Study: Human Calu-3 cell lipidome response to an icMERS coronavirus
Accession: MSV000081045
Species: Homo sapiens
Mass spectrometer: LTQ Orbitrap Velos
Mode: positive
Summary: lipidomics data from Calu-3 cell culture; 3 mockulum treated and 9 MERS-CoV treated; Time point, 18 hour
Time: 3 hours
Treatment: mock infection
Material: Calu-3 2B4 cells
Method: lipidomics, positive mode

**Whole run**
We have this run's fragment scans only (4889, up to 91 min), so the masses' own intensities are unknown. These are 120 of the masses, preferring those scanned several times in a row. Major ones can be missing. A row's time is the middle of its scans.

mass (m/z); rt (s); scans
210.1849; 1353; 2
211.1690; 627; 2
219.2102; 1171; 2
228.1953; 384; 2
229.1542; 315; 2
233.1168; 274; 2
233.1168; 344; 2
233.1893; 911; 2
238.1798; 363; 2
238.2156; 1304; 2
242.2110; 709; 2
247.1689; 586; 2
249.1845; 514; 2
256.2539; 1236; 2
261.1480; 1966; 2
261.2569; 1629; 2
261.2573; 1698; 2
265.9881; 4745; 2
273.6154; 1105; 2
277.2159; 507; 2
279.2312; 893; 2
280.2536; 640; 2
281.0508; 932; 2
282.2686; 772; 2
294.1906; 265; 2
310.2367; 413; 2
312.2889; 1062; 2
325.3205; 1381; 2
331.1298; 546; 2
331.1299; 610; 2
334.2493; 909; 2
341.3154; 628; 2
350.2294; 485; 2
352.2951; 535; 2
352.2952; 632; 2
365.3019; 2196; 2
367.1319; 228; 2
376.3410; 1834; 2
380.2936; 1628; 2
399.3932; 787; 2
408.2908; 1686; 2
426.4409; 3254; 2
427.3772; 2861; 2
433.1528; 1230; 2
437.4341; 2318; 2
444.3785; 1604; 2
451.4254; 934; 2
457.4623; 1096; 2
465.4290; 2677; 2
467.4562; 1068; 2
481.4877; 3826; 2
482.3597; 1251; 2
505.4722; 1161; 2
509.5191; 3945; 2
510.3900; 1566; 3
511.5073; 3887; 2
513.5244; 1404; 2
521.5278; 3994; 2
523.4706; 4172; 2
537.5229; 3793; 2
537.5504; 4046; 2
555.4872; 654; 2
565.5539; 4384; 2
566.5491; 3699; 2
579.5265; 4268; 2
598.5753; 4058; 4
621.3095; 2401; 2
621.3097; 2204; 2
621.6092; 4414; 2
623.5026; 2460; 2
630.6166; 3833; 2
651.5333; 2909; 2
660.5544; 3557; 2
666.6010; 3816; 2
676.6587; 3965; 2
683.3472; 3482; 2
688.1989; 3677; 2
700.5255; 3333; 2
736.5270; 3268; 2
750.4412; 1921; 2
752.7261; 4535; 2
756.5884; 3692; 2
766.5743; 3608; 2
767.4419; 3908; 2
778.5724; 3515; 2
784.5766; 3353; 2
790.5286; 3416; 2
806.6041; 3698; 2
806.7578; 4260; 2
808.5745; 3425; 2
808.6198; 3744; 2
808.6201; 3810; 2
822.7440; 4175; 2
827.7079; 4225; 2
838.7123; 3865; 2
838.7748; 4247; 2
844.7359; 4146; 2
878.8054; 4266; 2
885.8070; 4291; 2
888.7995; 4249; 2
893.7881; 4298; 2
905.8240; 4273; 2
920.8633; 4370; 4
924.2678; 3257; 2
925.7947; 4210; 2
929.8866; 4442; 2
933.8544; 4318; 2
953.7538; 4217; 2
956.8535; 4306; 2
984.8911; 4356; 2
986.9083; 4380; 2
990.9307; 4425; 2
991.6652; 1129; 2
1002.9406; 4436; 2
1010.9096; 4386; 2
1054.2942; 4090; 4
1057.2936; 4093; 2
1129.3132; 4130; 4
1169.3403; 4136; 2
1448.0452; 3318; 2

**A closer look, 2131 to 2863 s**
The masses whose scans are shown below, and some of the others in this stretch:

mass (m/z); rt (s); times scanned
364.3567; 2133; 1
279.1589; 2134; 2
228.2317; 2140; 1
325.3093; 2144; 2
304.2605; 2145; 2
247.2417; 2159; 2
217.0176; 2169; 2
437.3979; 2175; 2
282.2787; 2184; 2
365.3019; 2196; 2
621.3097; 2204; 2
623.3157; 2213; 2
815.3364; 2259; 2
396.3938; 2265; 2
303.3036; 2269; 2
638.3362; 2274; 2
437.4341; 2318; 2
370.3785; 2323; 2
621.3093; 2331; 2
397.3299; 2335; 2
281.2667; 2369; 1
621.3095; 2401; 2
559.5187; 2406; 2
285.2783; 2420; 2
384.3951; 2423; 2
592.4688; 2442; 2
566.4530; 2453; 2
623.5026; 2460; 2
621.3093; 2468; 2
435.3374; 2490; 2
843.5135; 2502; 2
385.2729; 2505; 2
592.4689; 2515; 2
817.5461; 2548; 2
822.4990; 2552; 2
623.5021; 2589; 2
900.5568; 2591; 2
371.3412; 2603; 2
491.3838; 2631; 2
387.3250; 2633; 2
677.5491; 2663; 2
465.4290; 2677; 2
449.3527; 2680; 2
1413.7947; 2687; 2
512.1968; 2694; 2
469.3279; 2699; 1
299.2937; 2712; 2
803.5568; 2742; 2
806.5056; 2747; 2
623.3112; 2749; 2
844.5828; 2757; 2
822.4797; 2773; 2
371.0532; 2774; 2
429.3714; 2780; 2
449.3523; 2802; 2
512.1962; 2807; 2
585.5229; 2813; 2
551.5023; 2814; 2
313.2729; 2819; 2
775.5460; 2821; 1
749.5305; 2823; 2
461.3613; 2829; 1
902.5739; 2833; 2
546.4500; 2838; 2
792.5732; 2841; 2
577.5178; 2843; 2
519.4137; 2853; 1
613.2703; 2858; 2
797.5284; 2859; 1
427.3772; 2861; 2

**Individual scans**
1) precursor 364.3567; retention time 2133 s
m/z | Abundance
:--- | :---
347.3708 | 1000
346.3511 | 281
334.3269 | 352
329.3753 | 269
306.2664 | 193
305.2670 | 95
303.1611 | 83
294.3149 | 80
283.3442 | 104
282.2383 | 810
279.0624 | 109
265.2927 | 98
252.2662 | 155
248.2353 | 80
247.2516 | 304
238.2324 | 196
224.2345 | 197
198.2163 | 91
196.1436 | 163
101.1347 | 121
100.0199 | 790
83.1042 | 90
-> Best ion formula, uncertain: C24H46NO+. This scan alone may not settle the call. Much of the strong signal is not assigned to this ion.

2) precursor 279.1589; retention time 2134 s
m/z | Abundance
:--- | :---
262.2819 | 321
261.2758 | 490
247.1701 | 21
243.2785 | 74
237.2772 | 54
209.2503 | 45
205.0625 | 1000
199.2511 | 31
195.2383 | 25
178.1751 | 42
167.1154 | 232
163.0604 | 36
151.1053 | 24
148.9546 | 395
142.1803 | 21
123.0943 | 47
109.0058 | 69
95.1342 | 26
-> Ion formula C16H23O4+; adduct and structure open. This scan alone may not settle the call. Much of the strong signal is not assigned to this ion.

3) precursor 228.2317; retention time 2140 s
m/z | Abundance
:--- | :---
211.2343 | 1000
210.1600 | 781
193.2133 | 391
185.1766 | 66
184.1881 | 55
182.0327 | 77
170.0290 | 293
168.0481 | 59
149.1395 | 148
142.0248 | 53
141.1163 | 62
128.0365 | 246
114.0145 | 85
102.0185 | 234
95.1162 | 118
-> Best ion formula, uncertain: C14H30NO+. This scan alone may not settle the call. Much of the strong signal is not assigned to this ion.

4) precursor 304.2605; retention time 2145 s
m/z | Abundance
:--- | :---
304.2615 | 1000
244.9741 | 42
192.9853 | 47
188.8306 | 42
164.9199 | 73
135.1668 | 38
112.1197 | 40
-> Ion formula C18H35NNaO+; adduct and structure open. Another ion of the same compound would help confirm this.

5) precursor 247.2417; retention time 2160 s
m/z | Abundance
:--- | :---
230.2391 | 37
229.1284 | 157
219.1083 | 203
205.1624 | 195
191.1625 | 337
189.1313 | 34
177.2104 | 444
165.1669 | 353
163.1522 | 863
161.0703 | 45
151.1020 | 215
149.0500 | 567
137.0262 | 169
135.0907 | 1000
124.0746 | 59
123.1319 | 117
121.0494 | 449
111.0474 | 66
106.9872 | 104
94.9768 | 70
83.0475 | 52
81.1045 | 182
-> Ion formula C18H31+; adduct and structure open. This scan alone may not settle the call. Much of the strong signal is not assigned to this ion.

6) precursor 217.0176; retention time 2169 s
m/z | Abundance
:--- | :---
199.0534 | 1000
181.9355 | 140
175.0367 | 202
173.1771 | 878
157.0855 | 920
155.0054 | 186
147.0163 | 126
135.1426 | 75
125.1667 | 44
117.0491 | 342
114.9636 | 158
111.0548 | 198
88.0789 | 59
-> No confident formula. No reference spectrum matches.

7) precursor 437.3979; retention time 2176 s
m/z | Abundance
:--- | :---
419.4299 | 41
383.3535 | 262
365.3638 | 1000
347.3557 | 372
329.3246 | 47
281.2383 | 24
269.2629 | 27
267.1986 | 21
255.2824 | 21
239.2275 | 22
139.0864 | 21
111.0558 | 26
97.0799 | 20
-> Best ion formula, uncertain: C28H53O3+. This scan alone may not settle the call. Much of the strong signal is not assigned to this ion.

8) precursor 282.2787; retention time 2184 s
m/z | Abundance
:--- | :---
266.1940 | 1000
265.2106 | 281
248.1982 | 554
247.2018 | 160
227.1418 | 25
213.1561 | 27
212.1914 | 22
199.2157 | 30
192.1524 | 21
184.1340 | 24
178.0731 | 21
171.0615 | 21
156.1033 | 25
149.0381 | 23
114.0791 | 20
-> Best ion formula, uncertain: C18H36NO+. Much of the strong signal is not assigned to this ion.

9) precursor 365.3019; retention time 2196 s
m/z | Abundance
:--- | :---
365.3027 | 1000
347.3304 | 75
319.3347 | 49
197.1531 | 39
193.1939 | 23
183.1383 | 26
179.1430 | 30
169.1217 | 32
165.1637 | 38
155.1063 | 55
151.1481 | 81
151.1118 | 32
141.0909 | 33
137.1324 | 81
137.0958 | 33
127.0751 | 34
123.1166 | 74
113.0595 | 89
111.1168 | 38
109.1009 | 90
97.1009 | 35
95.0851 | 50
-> Fragments with one fitting formula: 165.1637 C12H21+, 155.1063 C9H15O2+, 151.1481 C11H19+, 151.1118 C10H15O+, 141.0909 C8H13O2+, 137.1324 C10H17+, 137.0958 C9H13O+, 127.0751 C7H11O2+, 123.1166 C9H15+, 113.0595 C6H9O2+, 111.1168 C8H15+, 109.1009 C8H13+, 97.1009 C7H13+, 95.0851 C7H11+. Formula candidates: C21H42NaO3+ 0.10. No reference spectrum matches.

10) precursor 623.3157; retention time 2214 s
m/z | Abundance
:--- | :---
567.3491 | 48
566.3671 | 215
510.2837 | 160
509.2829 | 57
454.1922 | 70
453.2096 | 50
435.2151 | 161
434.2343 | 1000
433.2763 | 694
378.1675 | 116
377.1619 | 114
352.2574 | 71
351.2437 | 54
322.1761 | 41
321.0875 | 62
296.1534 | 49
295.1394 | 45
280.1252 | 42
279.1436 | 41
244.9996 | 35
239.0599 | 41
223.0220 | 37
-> Likely formula C33H50O7P2 ([M+H]+, ion C33H51O7P2+). What was isolated is the M+2 isotope of that ion. Estimated probability 0.76.

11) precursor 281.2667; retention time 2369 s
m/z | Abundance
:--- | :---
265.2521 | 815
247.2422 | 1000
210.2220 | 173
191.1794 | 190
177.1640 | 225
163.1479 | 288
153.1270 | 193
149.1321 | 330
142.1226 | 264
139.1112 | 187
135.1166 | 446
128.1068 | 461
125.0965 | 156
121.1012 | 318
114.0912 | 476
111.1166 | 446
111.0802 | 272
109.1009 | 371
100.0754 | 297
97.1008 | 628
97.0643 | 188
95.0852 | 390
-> No confident formula. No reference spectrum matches.

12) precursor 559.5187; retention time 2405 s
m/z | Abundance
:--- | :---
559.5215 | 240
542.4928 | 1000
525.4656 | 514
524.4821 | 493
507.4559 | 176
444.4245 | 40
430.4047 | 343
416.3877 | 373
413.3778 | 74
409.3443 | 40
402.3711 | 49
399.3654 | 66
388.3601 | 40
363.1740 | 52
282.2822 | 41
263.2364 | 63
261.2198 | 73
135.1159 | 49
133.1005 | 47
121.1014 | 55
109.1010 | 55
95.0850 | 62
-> Best ion formula, uncertain: C36H67N2O2+. Estimated probability 0.81.
Fragment ions:
559.5215 = C36H67N2O2+ precursor
542.4928 = C36H64NO2+ loss of NH3
524.4821 = C36H62NO+ loss of H2O + NH3
430.4047 = C29H52NO+
416.3877 = C28H50NO+
413.3778 = C29H49O+
263.2364 = C18H31O+
135.1159 = C10H15+
133.1005 = C10H13+
121.1014 = C9H13+
109.1010 = C8H13+
95.0850 = C7H11+

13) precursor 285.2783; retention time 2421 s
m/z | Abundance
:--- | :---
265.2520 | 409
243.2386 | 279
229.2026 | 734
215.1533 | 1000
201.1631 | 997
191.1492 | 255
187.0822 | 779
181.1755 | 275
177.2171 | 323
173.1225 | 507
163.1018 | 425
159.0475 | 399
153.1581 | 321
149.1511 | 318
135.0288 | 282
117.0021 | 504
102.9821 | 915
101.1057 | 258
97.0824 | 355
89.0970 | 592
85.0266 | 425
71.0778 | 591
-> Best ion formula, uncertain: C18H37O2+. Much of the strong signal is not assigned to this ion.

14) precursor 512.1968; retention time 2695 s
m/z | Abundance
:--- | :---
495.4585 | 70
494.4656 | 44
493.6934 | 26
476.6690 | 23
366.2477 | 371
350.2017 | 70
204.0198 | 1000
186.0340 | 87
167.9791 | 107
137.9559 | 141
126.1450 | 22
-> [M+H-H2O]+ of C20H35NO15; a weak lead is globo-H, CC(=O)NC1C(O)OC(CO)C(O)C1OC1OC(CO)C(O)C(O)C1OC1OC(C)C(O)C(O)C1O or something close to it. Estimated probability 0.52. Class: Organooxygen compounds. This scan alone may not settle the call.
Ranked candidates for C20H35NO15 [M+H-H2O]+:
globo-H, CC(=O)NC1C(O)OC(CO)C(O)C1OC1OC(CO)C(O)C(O)C1OC1OC(C)C(O)C(O)C1O, p=28%
Glycan Le-X Trisaccharide, CC(=O)NC1C(O)OC(CO)C(OC2OC(CO)C(O)C(O)C2O)C1OC1OC(C)C(O)C(O)C1O, p=7%
Glycan Le-A Trisaccharide, CC(=O)NC1C(O)OC(CO)C(OC2OC(C)C(O)C(O)C2O)C1OC1OC(CO)C(O)C(O)C1O, p=5%
none of these, p=60%

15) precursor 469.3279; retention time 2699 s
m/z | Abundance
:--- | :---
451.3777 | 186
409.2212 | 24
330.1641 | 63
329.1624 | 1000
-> Best ion formula, uncertain: C28H46NaO4+. Another ion of the same compound would help confirm this.

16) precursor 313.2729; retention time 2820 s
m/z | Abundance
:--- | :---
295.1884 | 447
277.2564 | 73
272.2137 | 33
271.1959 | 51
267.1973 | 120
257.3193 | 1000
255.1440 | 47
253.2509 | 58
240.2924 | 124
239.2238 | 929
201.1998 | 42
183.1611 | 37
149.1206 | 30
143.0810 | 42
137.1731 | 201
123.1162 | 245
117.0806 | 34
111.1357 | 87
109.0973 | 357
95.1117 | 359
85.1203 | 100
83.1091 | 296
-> Ion formula C19H37O3+; adduct and structure open. This scan alone may not settle the call. Much of the strong signal is not assigned to this ion.

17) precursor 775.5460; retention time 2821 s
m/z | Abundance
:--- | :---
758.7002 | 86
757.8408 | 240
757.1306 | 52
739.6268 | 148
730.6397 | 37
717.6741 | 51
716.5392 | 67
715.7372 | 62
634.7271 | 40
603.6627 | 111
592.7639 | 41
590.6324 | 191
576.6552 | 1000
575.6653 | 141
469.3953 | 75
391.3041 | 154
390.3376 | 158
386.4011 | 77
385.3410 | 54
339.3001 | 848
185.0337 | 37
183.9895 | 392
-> Best ion formula, uncertain: C42H80O10P+. This scan alone may not settle the call. Much of the strong signal is not assigned to this ion.

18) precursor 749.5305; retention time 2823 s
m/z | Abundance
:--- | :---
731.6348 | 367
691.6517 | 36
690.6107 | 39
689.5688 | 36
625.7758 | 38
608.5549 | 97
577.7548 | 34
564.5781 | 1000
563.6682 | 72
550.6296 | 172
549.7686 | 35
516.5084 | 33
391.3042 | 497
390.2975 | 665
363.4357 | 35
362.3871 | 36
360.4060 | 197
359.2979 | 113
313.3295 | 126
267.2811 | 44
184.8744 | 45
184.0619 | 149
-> Best ion formula, uncertain: C40H78O10P+. This scan alone may not settle the call.

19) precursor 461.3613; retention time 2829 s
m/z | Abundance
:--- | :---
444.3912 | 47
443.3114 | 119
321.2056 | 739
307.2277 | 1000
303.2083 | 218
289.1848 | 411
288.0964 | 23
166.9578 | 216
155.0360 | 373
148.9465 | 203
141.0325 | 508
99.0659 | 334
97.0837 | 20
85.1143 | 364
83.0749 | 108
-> Best ion formula, uncertain: C29H49O4+.

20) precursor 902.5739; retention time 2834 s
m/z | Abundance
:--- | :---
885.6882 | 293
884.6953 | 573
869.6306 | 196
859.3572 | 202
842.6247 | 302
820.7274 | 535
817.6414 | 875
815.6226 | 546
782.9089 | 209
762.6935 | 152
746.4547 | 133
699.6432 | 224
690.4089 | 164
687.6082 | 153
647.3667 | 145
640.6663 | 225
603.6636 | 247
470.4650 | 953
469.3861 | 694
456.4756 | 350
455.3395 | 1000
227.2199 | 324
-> Best ion formula, uncertain: C47H85NO13P+. Another ion of the same compound would help confirm this.

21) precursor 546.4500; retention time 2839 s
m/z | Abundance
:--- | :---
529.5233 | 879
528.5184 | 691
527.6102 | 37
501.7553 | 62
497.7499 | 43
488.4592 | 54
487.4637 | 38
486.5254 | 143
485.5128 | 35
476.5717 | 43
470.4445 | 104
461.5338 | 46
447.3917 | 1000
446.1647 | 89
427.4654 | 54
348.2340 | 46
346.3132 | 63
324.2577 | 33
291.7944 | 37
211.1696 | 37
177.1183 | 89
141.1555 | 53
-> Best ion formula, uncertain: C34H60NO4+. This scan alone may not settle the call. Much of the strong signal is not assigned to this ion.

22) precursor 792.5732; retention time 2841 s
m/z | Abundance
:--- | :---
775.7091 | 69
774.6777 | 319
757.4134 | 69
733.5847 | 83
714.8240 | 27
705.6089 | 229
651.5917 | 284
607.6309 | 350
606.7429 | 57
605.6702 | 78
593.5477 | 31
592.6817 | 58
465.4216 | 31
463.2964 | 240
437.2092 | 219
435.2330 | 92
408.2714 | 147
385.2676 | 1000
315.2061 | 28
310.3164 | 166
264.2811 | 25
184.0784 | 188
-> Best ion formula, uncertain: C42H83NO10P+.

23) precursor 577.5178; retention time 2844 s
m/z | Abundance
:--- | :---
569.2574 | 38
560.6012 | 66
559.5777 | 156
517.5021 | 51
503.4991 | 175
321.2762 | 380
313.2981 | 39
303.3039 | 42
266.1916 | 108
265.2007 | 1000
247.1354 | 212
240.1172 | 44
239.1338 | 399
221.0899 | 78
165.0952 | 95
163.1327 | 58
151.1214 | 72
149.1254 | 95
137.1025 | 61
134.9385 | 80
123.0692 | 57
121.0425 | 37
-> Best ion formula, uncertain: C37H69O4+. This scan alone may not settle the call. Much of the strong signal is not assigned to this ion.

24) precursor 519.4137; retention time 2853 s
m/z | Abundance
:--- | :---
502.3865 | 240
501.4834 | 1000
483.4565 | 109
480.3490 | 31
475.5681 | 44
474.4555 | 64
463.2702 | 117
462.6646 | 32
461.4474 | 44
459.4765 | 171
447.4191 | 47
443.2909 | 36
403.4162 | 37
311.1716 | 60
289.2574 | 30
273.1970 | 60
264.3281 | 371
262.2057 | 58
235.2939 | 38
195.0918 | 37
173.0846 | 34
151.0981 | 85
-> Best ion formula, uncertain: C31H55N2O4+. This scan alone may not settle the call.

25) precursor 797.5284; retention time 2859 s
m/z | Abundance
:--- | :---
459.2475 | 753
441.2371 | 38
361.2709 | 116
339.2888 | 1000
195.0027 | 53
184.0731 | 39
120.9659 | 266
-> Best ion formula, uncertain: C42H79NaO10P+.
Fragment ions:
459.2475 = C21H41NaO7P+
361.2709 = C21H38NaO3+
339.2888 = C21H39O3+
195.0027 = C3H9NaO6P+

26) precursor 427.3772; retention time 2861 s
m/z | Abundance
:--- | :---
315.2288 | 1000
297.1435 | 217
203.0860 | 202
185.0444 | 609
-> Ion formula C26H51O4+; adduct and structure open. This scan alone may not settle the call. Much of the strong signal is not assigned to this ion.

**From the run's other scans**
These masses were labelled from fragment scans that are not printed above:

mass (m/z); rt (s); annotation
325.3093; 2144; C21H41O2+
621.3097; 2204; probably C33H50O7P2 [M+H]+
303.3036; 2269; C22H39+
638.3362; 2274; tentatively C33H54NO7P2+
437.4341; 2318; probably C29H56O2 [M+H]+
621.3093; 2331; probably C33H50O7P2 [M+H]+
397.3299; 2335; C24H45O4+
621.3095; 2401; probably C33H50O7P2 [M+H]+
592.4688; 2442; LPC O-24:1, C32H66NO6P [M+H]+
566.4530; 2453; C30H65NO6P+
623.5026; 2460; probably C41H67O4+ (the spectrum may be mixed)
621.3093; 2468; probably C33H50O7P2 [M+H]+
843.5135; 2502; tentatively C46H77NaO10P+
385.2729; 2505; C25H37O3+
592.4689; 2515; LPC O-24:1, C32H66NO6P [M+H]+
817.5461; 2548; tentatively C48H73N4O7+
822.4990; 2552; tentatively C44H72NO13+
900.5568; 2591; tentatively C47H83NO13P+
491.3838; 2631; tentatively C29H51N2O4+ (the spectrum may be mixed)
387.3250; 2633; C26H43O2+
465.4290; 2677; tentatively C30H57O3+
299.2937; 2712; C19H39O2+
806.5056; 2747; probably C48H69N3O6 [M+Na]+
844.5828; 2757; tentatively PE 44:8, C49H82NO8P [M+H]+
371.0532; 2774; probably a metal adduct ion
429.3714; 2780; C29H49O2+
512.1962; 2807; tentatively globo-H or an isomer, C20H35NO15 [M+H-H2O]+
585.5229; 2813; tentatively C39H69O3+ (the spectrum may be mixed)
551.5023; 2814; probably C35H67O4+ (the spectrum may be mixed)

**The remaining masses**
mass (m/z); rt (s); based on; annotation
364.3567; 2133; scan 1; tentatively C24H46NO+ (the spectrum may be mixed)
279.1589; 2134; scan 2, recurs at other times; probably C16H23O4+ (the spectrum may be mixed) (perhaps background, or a peak's tail)
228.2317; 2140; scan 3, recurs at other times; tentatively C14H30NO+ (the spectrum may be mixed) (perhaps background, or a peak's tail)
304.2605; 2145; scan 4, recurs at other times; probably C18H35NNaO+ (perhaps background, or a peak's tail)
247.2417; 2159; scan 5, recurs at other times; probably C18H31+ (the spectrum may be mixed) (perhaps background, or a peak's tail)
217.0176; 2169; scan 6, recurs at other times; unassigned (perhaps background, or a peak's tail)
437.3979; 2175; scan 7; tentatively C28H53O3+ (the spectrum may be mixed)
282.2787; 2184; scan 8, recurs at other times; tentatively C18H36NO+ (the spectrum may be mixed) (perhaps background, or a peak's tail)
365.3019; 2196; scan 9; unassigned
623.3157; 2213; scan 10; perhaps an isotope peak of C33H51O7P2+
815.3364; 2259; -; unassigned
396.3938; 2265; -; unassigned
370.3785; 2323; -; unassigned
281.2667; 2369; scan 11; unassigned
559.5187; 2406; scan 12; tentatively C36H67N2O2+
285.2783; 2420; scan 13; tentatively C18H37O2+ (the spectrum may be mixed)
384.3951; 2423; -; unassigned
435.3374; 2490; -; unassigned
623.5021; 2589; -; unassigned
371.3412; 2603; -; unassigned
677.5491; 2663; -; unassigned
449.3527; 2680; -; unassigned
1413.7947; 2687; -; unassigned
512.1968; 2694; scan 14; tentatively globo-H or an isomer, C20H35NO15 [M+H-H2O]+
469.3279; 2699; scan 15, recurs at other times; tentatively C28H46NaO4+ (perhaps background, or a peak's tail)
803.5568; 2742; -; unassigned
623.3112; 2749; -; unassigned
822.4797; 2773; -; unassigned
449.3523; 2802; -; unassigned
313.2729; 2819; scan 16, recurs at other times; probably C19H37O3+ (the spectrum may be mixed) (perhaps background, or a peak's tail)
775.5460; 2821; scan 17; tentatively C42H80O10P+ (the spectrum may be mixed)
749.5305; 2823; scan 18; tentatively C40H78O10P+
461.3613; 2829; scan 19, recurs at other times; tentatively C29H49O4+ (perhaps background, or a peak's tail)
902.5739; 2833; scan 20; tentatively C47H85NO13P+
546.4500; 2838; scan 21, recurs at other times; tentatively C34H60NO4+ (the spectrum may be mixed) (perhaps background, or a peak's tail)
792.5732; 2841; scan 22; tentatively C42H83NO10P+
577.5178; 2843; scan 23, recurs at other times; tentatively C37H69O4+ (the spectrum may be mixed) (perhaps background, or a peak's tail)
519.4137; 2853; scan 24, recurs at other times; tentatively C31H55N2O4+ (perhaps background, or a peak's tail)
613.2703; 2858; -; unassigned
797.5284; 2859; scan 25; tentatively C42H79NaO10P+
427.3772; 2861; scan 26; probably C26H51O4+ (the spectrum may be mixed)